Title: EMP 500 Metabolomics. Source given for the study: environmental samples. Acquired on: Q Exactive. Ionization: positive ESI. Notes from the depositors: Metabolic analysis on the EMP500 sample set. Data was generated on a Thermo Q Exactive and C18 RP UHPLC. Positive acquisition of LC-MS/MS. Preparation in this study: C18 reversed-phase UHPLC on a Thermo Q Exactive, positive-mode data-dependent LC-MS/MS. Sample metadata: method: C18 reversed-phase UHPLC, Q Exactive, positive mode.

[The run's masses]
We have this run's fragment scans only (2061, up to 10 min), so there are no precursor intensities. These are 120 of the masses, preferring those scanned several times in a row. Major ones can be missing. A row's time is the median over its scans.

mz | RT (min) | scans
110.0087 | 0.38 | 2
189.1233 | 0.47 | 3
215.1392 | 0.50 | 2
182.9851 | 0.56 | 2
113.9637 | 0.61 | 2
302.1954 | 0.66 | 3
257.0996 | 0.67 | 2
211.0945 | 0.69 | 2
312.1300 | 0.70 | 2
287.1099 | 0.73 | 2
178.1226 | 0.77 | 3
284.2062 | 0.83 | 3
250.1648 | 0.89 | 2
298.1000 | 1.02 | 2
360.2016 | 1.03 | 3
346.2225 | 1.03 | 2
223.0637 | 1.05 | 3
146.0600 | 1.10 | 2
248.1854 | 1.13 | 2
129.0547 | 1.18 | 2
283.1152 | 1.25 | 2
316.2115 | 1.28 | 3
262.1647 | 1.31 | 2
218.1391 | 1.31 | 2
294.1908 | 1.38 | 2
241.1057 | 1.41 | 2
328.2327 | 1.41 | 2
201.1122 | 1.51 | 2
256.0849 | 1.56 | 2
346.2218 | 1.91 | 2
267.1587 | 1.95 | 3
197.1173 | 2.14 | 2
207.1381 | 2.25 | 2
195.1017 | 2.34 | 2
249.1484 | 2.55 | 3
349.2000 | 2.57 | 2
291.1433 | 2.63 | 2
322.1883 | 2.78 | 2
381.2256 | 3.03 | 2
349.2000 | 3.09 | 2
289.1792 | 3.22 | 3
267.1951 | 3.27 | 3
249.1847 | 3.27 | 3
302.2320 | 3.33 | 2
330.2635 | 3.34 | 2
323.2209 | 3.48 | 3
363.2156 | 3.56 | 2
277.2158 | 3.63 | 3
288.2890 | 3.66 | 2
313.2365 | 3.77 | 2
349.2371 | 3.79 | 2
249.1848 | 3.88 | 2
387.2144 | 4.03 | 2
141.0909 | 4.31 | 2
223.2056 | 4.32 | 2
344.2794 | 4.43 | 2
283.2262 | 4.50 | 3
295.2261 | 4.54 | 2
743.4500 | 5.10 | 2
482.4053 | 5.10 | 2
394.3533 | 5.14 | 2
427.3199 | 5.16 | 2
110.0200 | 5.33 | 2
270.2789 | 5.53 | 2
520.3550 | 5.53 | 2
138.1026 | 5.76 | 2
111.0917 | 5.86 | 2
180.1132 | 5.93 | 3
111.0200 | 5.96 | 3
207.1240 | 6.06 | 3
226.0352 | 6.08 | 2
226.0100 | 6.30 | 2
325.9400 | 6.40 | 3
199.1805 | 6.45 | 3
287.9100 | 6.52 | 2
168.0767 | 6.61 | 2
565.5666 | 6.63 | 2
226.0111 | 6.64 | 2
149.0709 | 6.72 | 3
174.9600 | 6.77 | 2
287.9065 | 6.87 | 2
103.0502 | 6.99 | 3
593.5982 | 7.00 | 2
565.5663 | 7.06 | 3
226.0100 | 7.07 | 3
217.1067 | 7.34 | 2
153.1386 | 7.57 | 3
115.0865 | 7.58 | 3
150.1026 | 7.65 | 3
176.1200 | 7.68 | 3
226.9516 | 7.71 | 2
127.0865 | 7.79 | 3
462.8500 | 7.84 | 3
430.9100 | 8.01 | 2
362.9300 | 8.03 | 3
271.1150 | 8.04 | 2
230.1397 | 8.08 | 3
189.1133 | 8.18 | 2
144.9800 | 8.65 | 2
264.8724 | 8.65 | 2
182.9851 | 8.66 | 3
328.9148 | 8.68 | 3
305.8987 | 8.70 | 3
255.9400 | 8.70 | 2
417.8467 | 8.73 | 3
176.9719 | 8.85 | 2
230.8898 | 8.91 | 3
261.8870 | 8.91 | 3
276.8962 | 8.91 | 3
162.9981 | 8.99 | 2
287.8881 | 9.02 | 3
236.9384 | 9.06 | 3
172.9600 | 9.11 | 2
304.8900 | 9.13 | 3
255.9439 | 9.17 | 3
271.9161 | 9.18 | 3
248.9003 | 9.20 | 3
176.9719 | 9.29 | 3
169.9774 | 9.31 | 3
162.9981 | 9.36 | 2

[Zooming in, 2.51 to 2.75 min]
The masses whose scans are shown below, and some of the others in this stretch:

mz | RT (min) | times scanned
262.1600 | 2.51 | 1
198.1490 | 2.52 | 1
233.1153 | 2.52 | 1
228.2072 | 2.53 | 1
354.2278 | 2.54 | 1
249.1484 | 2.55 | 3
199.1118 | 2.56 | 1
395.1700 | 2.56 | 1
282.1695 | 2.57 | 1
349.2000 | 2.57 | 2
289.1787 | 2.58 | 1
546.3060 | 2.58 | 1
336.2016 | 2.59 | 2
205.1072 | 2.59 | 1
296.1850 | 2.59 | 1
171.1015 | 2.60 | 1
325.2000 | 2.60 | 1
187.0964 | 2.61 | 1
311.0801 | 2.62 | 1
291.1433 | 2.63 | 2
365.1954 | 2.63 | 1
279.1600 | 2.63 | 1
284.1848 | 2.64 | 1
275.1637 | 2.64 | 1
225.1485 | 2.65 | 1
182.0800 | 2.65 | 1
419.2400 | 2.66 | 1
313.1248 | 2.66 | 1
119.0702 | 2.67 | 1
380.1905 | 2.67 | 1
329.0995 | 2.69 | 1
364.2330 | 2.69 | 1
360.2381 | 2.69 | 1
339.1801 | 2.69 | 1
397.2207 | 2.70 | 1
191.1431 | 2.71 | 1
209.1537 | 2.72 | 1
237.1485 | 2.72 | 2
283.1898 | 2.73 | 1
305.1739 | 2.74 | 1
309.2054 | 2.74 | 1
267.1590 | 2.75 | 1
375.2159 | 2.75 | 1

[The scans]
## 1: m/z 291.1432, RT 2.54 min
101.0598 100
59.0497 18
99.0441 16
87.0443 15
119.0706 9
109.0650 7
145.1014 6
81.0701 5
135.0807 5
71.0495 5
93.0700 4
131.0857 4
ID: C13H23O7+; most likely C13H22O7 as [M+H]+. No structure assigned. Estimated probability 0.75.
Assigned peaks: 59.0497 C3H7O+ | 71.0495 C4H7O+ | 81.0701 C6H9+ | 87.0443 C4H7O2+ | 93.0700 C7H9+ | 99.0441 C5H7O2+ | 101.0598 C5H9O2+ | 109.0650 C7H9O+ | 119.0706 C5H11O3+ | 131.0857 C10H11+ | 135.0807 C9H11O+ | 145.1014 C11H13+
Chance of each structure for C13H22O7 [M+H]+: COC(=O)CC(C)OC(=O)CC(C)OC(=O)CC(C)O: 0.19 | 3-[3-(4-hydroxybutanoyloxy)pentanoyloxy]butanoic acid, CCC(CC(=O)OC(C)CC(=O)O)OC(=O)CCCO: 0.04 | something else: 0.77

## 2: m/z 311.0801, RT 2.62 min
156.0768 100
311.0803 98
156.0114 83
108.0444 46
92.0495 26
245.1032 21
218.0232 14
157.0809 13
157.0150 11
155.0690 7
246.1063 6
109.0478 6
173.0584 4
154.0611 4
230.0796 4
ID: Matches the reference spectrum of Sulfadimethoxine. Formula C12H14N4O4S, ion [M+H]+, structure COc1cc(NS(=O)(=O)c2ccc(N)cc2)nc(OC)n1. The isomer Sulfadoxine (COc1ncnc(NS(=O)(=O)c2ccc(N)cc2)c1OC) fits about as well.
Assigned peaks: 92.0495 C6H6N+ | 108.0444 C6H6NO+ | 154.0611 C6H8N3O2+ | 156.0114 C6H6NO2S+ | 156.0768 C6H10N3O2+ | 218.0232 C6H8N3O4S+ | 245.1032 C12H13N4O2+ | 311.0803 C12H15N4O4S+ (precursor)

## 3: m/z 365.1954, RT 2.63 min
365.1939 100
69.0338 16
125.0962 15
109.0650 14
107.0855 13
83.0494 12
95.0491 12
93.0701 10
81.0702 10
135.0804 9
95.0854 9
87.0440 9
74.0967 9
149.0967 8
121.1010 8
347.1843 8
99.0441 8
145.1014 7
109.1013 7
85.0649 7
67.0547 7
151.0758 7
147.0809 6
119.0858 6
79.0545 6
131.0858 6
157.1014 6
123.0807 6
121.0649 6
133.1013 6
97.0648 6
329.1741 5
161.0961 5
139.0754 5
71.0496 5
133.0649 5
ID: Composition C20H29O6+; not identified further. Estimated probability 0.92.
Assigned peaks: 67.0547 C5H7+ | 69.0338 C4H5O+ | 71.0496 C4H7O+ | 79.0545 C6H7+ | 81.0702 C6H9+ | 83.0494 C5H7O+ | 85.0649 C5H9O+ | 87.0440 C4H7O2+ | 93.0701 C7H9+ | 95.0491 C6H7O+ | 95.0854 C7H11+ | 97.0648 C6H9O+ | 99.0441 C5H7O2+ | 107.0855 C8H11+ | 109.0650 C7H9O+ | 109.1013 C8H13+ | 119.0858 C9H11+ | 121.0649 C8H9O+ | 123.0807 C8H11O+ | 125.0962 C8H13O+ | 131.0858 C10H11+ | 133.0649 C9H9O+ | 133.1013 C10H13+ | 135.0804 C9H11O+ | 139.0754 C8H11O2+ | 145.1014 C11H13+ | 147.0809 C10H11O+ | 149.0967 C10H13O+ | 151.0758 C9H11O2+ | 157.1014 C12H13+ | 161.0961 C11H13O+ | 329.1741 C20H25O4+ | 347.1843 C20H27O5+ | 365.1939 C20H29O6+ (precursor)

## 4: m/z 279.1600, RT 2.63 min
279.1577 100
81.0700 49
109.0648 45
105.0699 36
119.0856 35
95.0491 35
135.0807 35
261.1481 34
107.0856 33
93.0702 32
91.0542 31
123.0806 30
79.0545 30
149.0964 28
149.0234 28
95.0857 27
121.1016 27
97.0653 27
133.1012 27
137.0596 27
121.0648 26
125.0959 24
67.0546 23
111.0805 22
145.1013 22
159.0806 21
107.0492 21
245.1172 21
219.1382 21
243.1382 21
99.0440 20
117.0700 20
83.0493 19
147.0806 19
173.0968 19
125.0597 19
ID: C16H23O4+; most likely C16H22O4 as [M+H]+. No structure assigned. Estimated probability 0.82.
Assigned peaks: 67.0546 C5H7+ | 79.0545 C6H7+ | 81.0700 C6H9+ | 83.0493 C5H7O+ | 91.0542 C7H7+ | 93.0702 C7H9+ | 95.0491 C6H7O+ | 95.0857 C7H11+ | 97.0653 C6H9O+ | 99.0440 C5H7O2+ | 105.0699 C8H9+ | 107.0492 C7H7O+ | 107.0856 C8H11+ | 109.0648 C7H9O+ | 111.0805 C7H11O+ | 117.0700 C9H9+ | 119.0856 C9H11+ | 121.0648 C8H9O+ | 123.0806 C8H11O+ | 125.0597 C7H9O2+ | 125.0959 C8H13O+ | 133.1012 C10H13+ | 135.0807 C9H11O+ | 137.0596 C8H9O2+ | 145.1013 C11H13+ | 147.0806 C10H11O+ | 149.0234 C8H5O3+ | 149.0964 C10H13O+ | 159.0806 C11H11O+ | 173.0968 C12H13O+ | 219.1382 C14H19O2+ | 243.1382 C16H19O2+ | 245.1172 C15H17O3+ | 261.1481 C16H21O3+ | 279.1577 C16H23O4+ (precursor)

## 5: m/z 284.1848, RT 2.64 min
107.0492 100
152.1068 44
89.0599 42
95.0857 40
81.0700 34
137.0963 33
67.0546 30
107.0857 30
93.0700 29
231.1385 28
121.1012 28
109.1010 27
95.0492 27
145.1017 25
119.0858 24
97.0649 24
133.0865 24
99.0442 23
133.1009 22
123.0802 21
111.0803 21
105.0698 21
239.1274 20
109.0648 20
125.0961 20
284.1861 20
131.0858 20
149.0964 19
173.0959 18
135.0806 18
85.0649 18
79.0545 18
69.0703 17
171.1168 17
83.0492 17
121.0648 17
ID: Composition C15H26NO4+; not identified further. Estimated probability 1.00.
Assigned peaks: 67.0546 C5H7+ | 69.0703 C5H9+ | 79.0545 C6H7+ | 81.0700 C6H9+ | 83.0492 C5H7O+ | 85.0649 C5H9O+ | 93.0700 C7H9+ | 95.0492 C6H7O+ | 95.0857 C7H11+ | 97.0649 C6H9O+ | 99.0442 C5H7O2+ | 105.0698 C8H9+ | 107.0492 C7H7O+ | 107.0857 C8H11+ | 109.0648 C7H9O+ | 109.1010 C8H13+ | 111.0803 C7H11O+ | 119.0858 C9H11+ | 121.0648 C8H9O+ | 123.0802 C8H11O+ | 125.0961 C8H13O+ | 131.0858 C10H11+ | 133.1009 C10H13+ | 135.0806 C9H11O+ | 137.0963 C9H13O+ | 145.1017 C11H13+ | 149.0964 C10H13O+ | 152.1068 C9H14NO+ | 171.1168 C13H15+ | 173.0959 C12H13O+ | 231.1385 C15H19O2+ | 239.1274 C13H19O4+ | 284.1861 C15H26NO4+ (precursor)

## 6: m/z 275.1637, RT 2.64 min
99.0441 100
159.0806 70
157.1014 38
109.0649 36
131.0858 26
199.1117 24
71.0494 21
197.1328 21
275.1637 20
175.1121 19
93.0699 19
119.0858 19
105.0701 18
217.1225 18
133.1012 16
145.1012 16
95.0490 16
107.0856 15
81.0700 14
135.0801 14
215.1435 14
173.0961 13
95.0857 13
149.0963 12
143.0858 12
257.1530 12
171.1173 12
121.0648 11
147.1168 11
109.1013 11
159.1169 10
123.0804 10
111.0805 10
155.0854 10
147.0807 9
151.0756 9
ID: Composition C17H23O3+; not identified further. Estimated probability 0.99.
Assigned peaks: 71.0494 C4H7O+ | 81.0700 C6H9+ | 93.0699 C7H9+ | 95.0490 C6H7O+ | 95.0857 C7H11+ | 99.0441 C5H7O2+ | 105.0701 C8H9+ | 107.0856 C8H11+ | 109.0649 C7H9O+ | 109.1013 C8H13+ | 111.0805 C7H11O+ | 119.0858 C9H11+ | 121.0648 C8H9O+ | 123.0804 C8H11O+ | 131.0858 C10H11+ | 133.1012 C10H13+ | 135.0801 C9H11O+ | 143.0858 C11H11+ | 145.1012 C11H13+ | 147.0807 C10H11O+ | 147.1168 C11H15+ | 149.0963 C10H13O+ | 151.0756 C9H11O2+ | 155.0854 C12H11+ | 157.1014 C12H13+ | 159.0806 C11H11O+ | 159.1169 C12H15+ | 171.1173 C13H15+ | 173.0961 C12H13O+ | 175.1121 C12H15O+ | 197.1328 C15H17+ | 199.1117 C14H15O+ | 215.1435 C15H19O+ | 217.1225 C14H17O2+ | 257.1530 C17H21O2+ | 275.1637 C17H23O3+ (precursor)
Chance of each structure for C17H22O3 [M+H]+: CC(=O)C=CC=C(C)C=CC=C(C)C(=O)CCC(C)=O (in silico): 0.10 | something else: 0.90

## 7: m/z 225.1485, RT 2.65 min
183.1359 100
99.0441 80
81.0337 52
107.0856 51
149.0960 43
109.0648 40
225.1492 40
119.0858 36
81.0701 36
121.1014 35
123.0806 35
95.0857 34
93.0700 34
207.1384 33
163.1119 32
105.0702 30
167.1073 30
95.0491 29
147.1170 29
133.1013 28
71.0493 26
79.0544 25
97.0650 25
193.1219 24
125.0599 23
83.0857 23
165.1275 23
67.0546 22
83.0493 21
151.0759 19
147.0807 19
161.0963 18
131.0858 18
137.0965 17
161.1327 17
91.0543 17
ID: C13H21O3+; most likely C13H20O3 as [M+H]+. No structure assigned. Estimated probability 0.81.
Assigned peaks: 67.0546 C5H7+ | 71.0493 C4H7O+ | 79.0544 C6H7+ | 81.0337 C5H5O+ | 81.0701 C6H9+ | 83.0493 C5H7O+ | 83.0857 C6H11+ | 91.0543 C7H7+ | 93.0700 C7H9+ | 95.0491 C6H7O+ | 95.0857 C7H11+ | 97.0650 C6H9O+ | 99.0441 C5H7O2+ | 105.0702 C8H9+ | 107.0856 C8H11+ | 109.0648 C7H9O+ | 119.0858 C9H11+ | 123.0806 C8H11O+ | 125.0599 C7H9O2+ | 131.0858 C10H11+ | 133.1013 C10H13+ | 137.0965 C9H13O+ | 147.0807 C10H11O+ | 147.1170 C11H15+ | 149.0960 C10H13O+ | 151.0759 C9H11O2+ | 161.0963 C11H13O+ | 161.1327 C12H17+ | 163.1119 C11H15O+ | 165.1275 C11H17O+ | 167.1073 C10H15O2+ | 193.1219 C12H17O2+ | 207.1384 C13H19O2+ | 225.1492 C13H21O3+ (precursor)

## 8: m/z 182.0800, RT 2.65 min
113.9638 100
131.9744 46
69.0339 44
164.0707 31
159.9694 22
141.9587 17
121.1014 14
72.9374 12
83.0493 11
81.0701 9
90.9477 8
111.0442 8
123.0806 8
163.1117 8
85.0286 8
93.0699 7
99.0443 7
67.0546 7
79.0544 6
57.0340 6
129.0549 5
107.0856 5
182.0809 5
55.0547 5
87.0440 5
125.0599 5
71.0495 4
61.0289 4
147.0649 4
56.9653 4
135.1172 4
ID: Tentative composition C9H12NO3+. A better scan would help confirm this. Some main peaks are unassigned, so the spectrum may be mixed.

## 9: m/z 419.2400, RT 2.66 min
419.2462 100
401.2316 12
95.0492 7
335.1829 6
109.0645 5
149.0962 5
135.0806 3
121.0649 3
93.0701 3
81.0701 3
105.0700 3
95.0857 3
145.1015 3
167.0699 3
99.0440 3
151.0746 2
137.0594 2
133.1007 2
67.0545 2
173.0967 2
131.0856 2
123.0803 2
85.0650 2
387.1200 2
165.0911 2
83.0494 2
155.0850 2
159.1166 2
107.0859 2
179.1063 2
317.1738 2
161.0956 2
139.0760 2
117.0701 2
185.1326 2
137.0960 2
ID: Losses from the precursor: H2O to 401.2316. Low-mass fragments fit 159.1166 C12H15+, 155.0850 C12H11+, 145.1015 C11H13+, 133.1007 C10H13+, 131.0856 C10H11+, 117.0701 C9H9+, 107.0859 C8H11+, 105.0700 C8H9+, 95.0857 C7H11+, 93.0701 C7H9+, 81.0701 C6H9+, 67.0545 C5H7+. Formula candidates: C22H36NaO6+ 0.23. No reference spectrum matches.

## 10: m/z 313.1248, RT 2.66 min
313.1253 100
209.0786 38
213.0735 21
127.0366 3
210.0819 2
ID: Appears at about the same time as scan 1, and the two masses fit one molecule, C13H22O7, as [M+H]+ there and [M+Na]+ here. [M+Na]+ of C13H22O7; best candidate, uncertain: COC(=O)CC(C)OC(=O)CC(C)OC(=O)CC(C)O. Estimated probability 0.61.
Assigned peaks: 127.0366 C4H8NaO3+ | 209.0786 C9H14NaO4+ | 213.0735 C8H14NaO5+ | 313.1253 C13H22NaO7+ (precursor)
Chance of each structure for C13H22O7 [M+Na]+: COC(=O)CC(C)OC(=O)CC(C)OC(=O)CC(C)O: 0.61 | something else: 0.39

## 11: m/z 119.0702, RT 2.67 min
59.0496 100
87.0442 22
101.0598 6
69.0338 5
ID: Composition C5H11O3+; not identified further. Estimated probability 1.00.
Assigned peaks: 59.0496 C3H7O+ | 69.0338 C4H5O+ | 87.0442 C4H7O2+ | 101.0598 C5H9O2+

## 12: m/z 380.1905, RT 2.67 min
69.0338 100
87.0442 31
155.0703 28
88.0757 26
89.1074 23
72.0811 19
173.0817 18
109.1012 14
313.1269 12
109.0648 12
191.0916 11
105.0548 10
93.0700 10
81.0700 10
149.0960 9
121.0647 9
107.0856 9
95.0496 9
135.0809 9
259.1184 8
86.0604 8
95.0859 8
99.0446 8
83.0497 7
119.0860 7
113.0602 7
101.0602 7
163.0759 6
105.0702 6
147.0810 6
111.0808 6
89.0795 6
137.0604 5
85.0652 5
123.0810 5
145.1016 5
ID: Composition C16H30NO9+; not identified further. A better scan would help confirm this. Estimated probability 0.95.
Assigned peaks: 69.0338 C4H5O+ | 81.0700 C6H9+ | 83.0497 C5H7O+ | 85.0652 C5H9O+ | 87.0442 C4H7O2+ | 93.0700 C7H9+ | 95.0496 C6H7O+ | 95.0859 C7H11+ | 99.0446 C5H7O2+ | 101.0602 C5H9O2+ | 105.0548 C4H9O3+ | 105.0702 C8H9+ | 107.0856 C8H11+ | 109.0648 C7H9O+ | 109.1012 C8H13+ | 111.0808 C7H11O+ | 113.0602 C6H9O2+ | 119.0860 C9H11+ | 121.0647 C8H9O+ | 123.0810 C8H11O+ | 135.0809 C9H11O+ | 137.0604 C8H9O2+ | 145.1016 C11H13+ | 147.0810 C10H11O+ | 149.0960 C10H13O+ | 155.0703 C8H11O3+ | 163.0759 C10H11O2+ | 173.0817 C8H13O4+ | 191.0916 C8H15O5+ | 259.1184 C12H19O6+ | 313.1269 C15H21O7+

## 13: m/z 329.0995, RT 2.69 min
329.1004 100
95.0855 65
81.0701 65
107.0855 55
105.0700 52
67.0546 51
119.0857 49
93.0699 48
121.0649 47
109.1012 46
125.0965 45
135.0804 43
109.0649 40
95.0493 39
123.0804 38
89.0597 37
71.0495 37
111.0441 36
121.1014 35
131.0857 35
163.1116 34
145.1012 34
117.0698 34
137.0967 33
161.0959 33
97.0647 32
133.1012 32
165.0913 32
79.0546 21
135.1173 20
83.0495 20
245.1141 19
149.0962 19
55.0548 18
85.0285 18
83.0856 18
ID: Comes out with scan 10, and the two masses fit one molecule, C13H22O7, as [M+Na]+ there and [M+K]+ here. Without that clue: Formula candidates: C11H22O9P+ 0.56; C16H18NaO6+ 0.12. Top candidate: [M+H]+ of C11H21O9P. Assuming C11H22O9P+: assigned ions: 245.1141 C8H22O6P+, 165.0913 C10H13O2+, 163.1116 C11H15O+, 161.0959 C11H13O+, 149.0962 C10H13O+, 145.1012 C11H13+, 137.0967 C9H13O+, 135.1173 C10H15+, 135.0804 C9H11O+, 133.1012 C10H13+, 131.0857 C10H11+, 125.0965 C8H13O+, 123.0804 C8H11O+, 121.0649 C8H9O+, 119.0857 C9H11+, 117.0698 C9H9+, 111.0441 C6H7O2+, 109.1012 C8H13+, 109.0649 C7H9O+, 107.0855 C8H11+, 105.0700 C8H9+, 97.0647 C6H9O+, 95.0855 C7H11+, 95.0493 C6H7O+, 93.0699 C7H9+, 89.0597 C4H9O2+, 85.0285 C4H5O2+, 83.0856 C6H11+, 83.0495 C5H7O+, 81.0701 C6H9+, 79.0546 C6H7+, 71.0495 C4H7O+, 67.0546 C5H7+, 55.0548 C4H7+. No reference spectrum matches.

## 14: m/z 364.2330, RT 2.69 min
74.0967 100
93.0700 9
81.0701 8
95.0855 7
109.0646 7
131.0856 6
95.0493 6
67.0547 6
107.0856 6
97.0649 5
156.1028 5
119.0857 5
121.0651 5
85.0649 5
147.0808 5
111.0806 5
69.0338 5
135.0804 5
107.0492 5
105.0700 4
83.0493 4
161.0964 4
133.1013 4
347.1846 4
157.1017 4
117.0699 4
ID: Formula candidates: C17H34NO7+ 0.78. Assuming C17H34NO7+: fragments: 161.0964 C11H13O+, 157.1017 C12H13+, 156.1028 C8H14NO2+, 147.0808 C10H11O+, 135.0804 C9H11O+, 133.1013 C10H13+, 131.0856 C10H11+, 121.0651 C8H9O+, 119.0857 C9H11+, 117.0699 C9H9+, 111.0806 C7H11O+, 109.0646 C7H9O+, 107.0856 C8H11+, 107.0492 C7H7O+, 105.0700 C8H9+, 97.0649 C6H9O+, 95.0855 C7H11+, 95.0493 C6H7O+, 93.0700 C7H9+, 85.0649 C5H9O+, 83.0493 C5H7O+, 81.0701 C6H9+, 69.0338 C4H5O+, 67.0547 C5H7+. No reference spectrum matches.

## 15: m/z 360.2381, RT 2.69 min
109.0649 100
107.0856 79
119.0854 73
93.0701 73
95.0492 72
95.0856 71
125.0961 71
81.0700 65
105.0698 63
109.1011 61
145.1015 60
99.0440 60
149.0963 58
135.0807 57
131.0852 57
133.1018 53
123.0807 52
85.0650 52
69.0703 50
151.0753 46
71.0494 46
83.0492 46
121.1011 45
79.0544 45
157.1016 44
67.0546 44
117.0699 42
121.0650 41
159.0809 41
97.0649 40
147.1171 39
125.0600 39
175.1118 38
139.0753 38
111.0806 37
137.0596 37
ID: C18H34NO6+; most likely C18H30O6 as [M+NH4]+. No structure assigned. Estimated probability 0.94.
Assigned peaks: 67.0546 C5H7+ | 69.0703 C5H9+ | 71.0494 C4H7O+ | 79.0544 C6H7+ | 81.0700 C6H9+ | 83.0492 C5H7O+ | 85.0650 C5H9O+ | 93.0701 C7H9+ | 95.0492 C6H7O+ | 95.0856 C7H11+ | 97.0649 C6H9O+ | 99.0440 C5H7O2+ | 105.0698 C8H9+ | 107.0856 C8H11+ | 109.0649 C7H9O+ | 109.1011 C8H13+ | 111.0806 C7H11O+ | 117.0699 C9H9+ | 119.0854 C9H11+ | 121.0650 C8H9O+ | 123.0807 C8H11O+ | 125.0600 C7H9O2+ | 125.0961 C8H13O+ | 131.0852 C10H11+ | 133.1018 C10H13+ | 135.0807 C9H11O+ | 137.0596 C8H9O2+ | 139.0753 C8H11O2+ | 145.1015 C11H13+ | 147.1171 C11H15+ | 149.0963 C10H13O+ | 151.0753 C9H11O2+ | 157.1016 C12H13+ | 159.0809 C11H11O+ | 175.1118 C12H15O+

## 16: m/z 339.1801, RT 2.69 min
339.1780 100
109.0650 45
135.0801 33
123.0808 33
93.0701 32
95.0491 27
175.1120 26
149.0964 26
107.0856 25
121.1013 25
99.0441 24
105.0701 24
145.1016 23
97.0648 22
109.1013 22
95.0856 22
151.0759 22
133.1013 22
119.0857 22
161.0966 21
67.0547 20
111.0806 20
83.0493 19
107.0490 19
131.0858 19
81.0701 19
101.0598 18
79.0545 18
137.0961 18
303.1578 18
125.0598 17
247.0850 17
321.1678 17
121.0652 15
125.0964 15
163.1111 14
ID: Composition C18H27O6+; not identified further. This ion alone may not settle the call. Estimated probability 0.97.
Assigned peaks: 67.0547 C5H7+ | 79.0545 C6H7+ | 81.0701 C6H9+ | 83.0493 C5H7O+ | 93.0701 C7H9+ | 95.0491 C6H7O+ | 95.0856 C7H11+ | 97.0648 C6H9O+ | 99.0441 C5H7O2+ | 101.0598 C5H9O2+ | 105.0701 C8H9+ | 107.0490 C7H7O+ | 107.0856 C8H11+ | 109.0650 C7H9O+ | 109.1013 C8H13+ | 111.0806 C7H11O+ | 119.0857 C9H11+ | 121.0652 C8H9O+ | 123.0808 C8H11O+ | 125.0598 C7H9O2+ | 125.0964 C8H13O+ | 131.0858 C10H11+ | 133.1013 C10H13+ | 135.0801 C9H11O+ | 137.0961 C9H13O+ | 145.1016 C11H13+ | 149.0964 C10H13O+ | 151.0759 C9H11O2+ | 161.0966 C11H13O+ | 163.1111 C11H15O+ | 175.1120 C12H15O+ | 303.1578 C18H23O4+ | 339.1780 C18H27O6+ (precursor)

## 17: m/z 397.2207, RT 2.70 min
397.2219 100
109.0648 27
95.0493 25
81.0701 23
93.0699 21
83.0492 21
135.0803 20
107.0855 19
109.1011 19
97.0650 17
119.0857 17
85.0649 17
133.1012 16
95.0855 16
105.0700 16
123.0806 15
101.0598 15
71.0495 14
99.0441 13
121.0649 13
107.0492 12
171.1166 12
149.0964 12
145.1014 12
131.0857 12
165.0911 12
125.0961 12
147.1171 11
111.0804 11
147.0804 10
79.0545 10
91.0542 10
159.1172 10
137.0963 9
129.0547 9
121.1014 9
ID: C21H33O7+; most likely C21H32O7 as [M+H]+. No structure assigned. Estimated probability 0.82.
Assigned peaks: 71.0495 C4H7O+ | 79.0545 C6H7+ | 81.0701 C6H9+ | 83.0492 C5H7O+ | 85.0649 C5H9O+ | 91.0542 C7H7+ | 93.0699 C7H9+ | 95.0493 C6H7O+ | 95.0855 C7H11+ | 97.0650 C6H9O+ | 99.0441 C5H7O2+ | 101.0598 C5H9O2+ | 105.0700 C8H9+ | 107.0492 C7H7O+ | 107.0855 C8H11+ | 109.0648 C7H9O+ | 109.1011 C8H13+ | 111.0804 C7H11O+ | 119.0857 C9H11+ | 121.0649 C8H9O+ | 123.0806 C8H11O+ | 125.0961 C8H13O+ | 129.0547 C6H9O3+ | 131.0857 C10H11+ | 133.1012 C10H13+ | 135.0803 C9H11O+ | 137.0963 C9H13O+ | 145.1014 C11H13+ | 147.0804 C10H11O+ | 147.1171 C11H15+ | 149.0964 C10H13O+ | 159.1172 C12H15+ | 165.0911 C10H13O2+ | 171.1166 C13H15+ | 397.2219 C21H33O7+ (precursor)
Chance of each structure for C21H32O7 [M+H]+: COC1CC2CC(C)C(=O)C=CC=CCC(C)OC(=O)CC(O)C(OC)C2O1: 0.07 | C=C1COC(CCC2CC(O)C(C3CC(O)C4OC(CC=O)CCC4O3)O2)C1: 0.05 | something else: 0.88

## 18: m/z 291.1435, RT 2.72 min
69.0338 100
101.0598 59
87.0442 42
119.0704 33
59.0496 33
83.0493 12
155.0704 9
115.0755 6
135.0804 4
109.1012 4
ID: Elutes with scan 10, and together they fit one molecule, C13H22O7, as [M+Na]+ there and [M+H]+ here. [M+H]+ of C13H22O7; best candidate, uncertain: COC(=O)CC(C)OC(=O)CC(C)OC(=O)CC(C)O. Estimated probability 0.51. Likely class: Carboxylic acids and derivatives.
Assigned peaks: 59.0496 C3H7O+ | 69.0338 C4H5O+ | 83.0493 C5H7O+ | 87.0442 C4H7O2+ | 101.0598 C5H9O2+ | 109.1012 C8H13+ | 115.0755 C6H11O2+ | 119.0704 C5H11O3+ | 135.0804 C9H11O+ | 155.0704 C8H11O3+
Chance of each structure for C13H22O7 [M+H]+: COC(=O)CC(C)OC(=O)CC(C)OC(=O)CC(C)O: 0.51 | 3-[3-(4-hydroxybutanoyloxy)pentanoyloxy]butanoic acid, CCC(CC(=O)OC(C)CC(=O)O)OC(=O)CCCO: 0.04 | something else: 0.45

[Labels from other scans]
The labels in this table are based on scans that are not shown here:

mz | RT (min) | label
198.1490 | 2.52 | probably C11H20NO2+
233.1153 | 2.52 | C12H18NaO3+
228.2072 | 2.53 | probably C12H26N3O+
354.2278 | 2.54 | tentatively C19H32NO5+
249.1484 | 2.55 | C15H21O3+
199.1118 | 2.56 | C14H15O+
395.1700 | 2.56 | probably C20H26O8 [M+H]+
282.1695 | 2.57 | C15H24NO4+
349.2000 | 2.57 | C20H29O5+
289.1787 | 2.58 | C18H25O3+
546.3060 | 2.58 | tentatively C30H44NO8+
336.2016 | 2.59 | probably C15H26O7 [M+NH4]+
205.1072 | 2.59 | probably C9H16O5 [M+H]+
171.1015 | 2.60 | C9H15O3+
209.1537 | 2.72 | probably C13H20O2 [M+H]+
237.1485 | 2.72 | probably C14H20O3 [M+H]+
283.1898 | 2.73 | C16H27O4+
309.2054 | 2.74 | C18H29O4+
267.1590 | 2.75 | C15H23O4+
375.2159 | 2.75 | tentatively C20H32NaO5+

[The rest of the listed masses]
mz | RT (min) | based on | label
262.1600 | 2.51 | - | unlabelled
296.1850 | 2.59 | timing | probably [M+NH4]+ of the molecule that gives 279.1600 (C16H22O4)
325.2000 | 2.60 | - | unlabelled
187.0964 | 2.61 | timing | probably [M+H-H2O]+ of the molecule that gives 205.1072 (C9H16O5)
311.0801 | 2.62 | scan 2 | putatively Sulfadimethoxine or an isomer, C12H14N4O4S [M+H]+, often an added standard
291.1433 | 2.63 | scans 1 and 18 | tentatively COC(=O)CC(C)OC(=O)CC(C)OC(=O)CC(C)O, C13H22O7 [M+H]+
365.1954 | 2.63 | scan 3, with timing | C20H29O6+, though it may just be [M+Na]+ of the molecule that gives 360.2381 (C18H30O6)
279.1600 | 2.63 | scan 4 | probably C16H22O4 [M+H]+
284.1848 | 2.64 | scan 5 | C15H26NO4+
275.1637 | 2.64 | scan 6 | C17H23O3+
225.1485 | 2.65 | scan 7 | probably C13H20O3 [M+H]+
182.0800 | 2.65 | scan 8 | tentatively C9H12NO3+ (the spectrum may be mixed)
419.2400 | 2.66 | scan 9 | unlabelled
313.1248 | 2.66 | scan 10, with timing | probably [M+Na]+ of the molecule that gives 291.1433 (tentatively COC(=O)CC(C)OC(=O)CC(C)OC(=O)CC(C)O)
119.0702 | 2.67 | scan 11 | C5H11O3+
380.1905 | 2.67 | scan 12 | probably C16H30NO9+
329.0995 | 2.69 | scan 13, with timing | probably [M+K]+ of the molecule that gives 291.1433 (tentatively COC(=O)CC(C)OC(=O)CC(C)OC(=O)CC(C)O)
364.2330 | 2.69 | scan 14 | unlabelled
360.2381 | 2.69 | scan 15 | probably C18H30O6 [M+NH4]+
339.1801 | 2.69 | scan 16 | probably C18H27O6+
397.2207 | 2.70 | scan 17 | probably C21H32O7 [M+H]+
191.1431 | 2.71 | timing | probably [M+H-H2O]+ of the molecule that gives 209.1537 (C13H20O2)
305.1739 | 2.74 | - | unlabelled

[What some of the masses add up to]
- At 2.59 min, 2 masses probably come from one molecule, C9H16O5: 205.1072 [M+H]+ and 187.0964 [M+H-H2O]+.
- At 2.63 min, 3 masses probably come from one molecule, tentatively COC(=O)CC(C)OC(=O)CC(C)OC(=O)CC(C)O (C13H22O7): 291.1433 [M+H]+, 313.1248 [M+Na]+ and 329.0995 [M+K]+.
- At 2.63 min, 2 masses probably come from one molecule, C16H22O4: 279.1600 [M+H]+ and 296.1850 [M+NH4]+.
- At 2.72 min, 2 masses probably come from one molecule, C13H20O2: 209.1537 [M+H]+ and 191.1431 [M+H-H2O]+.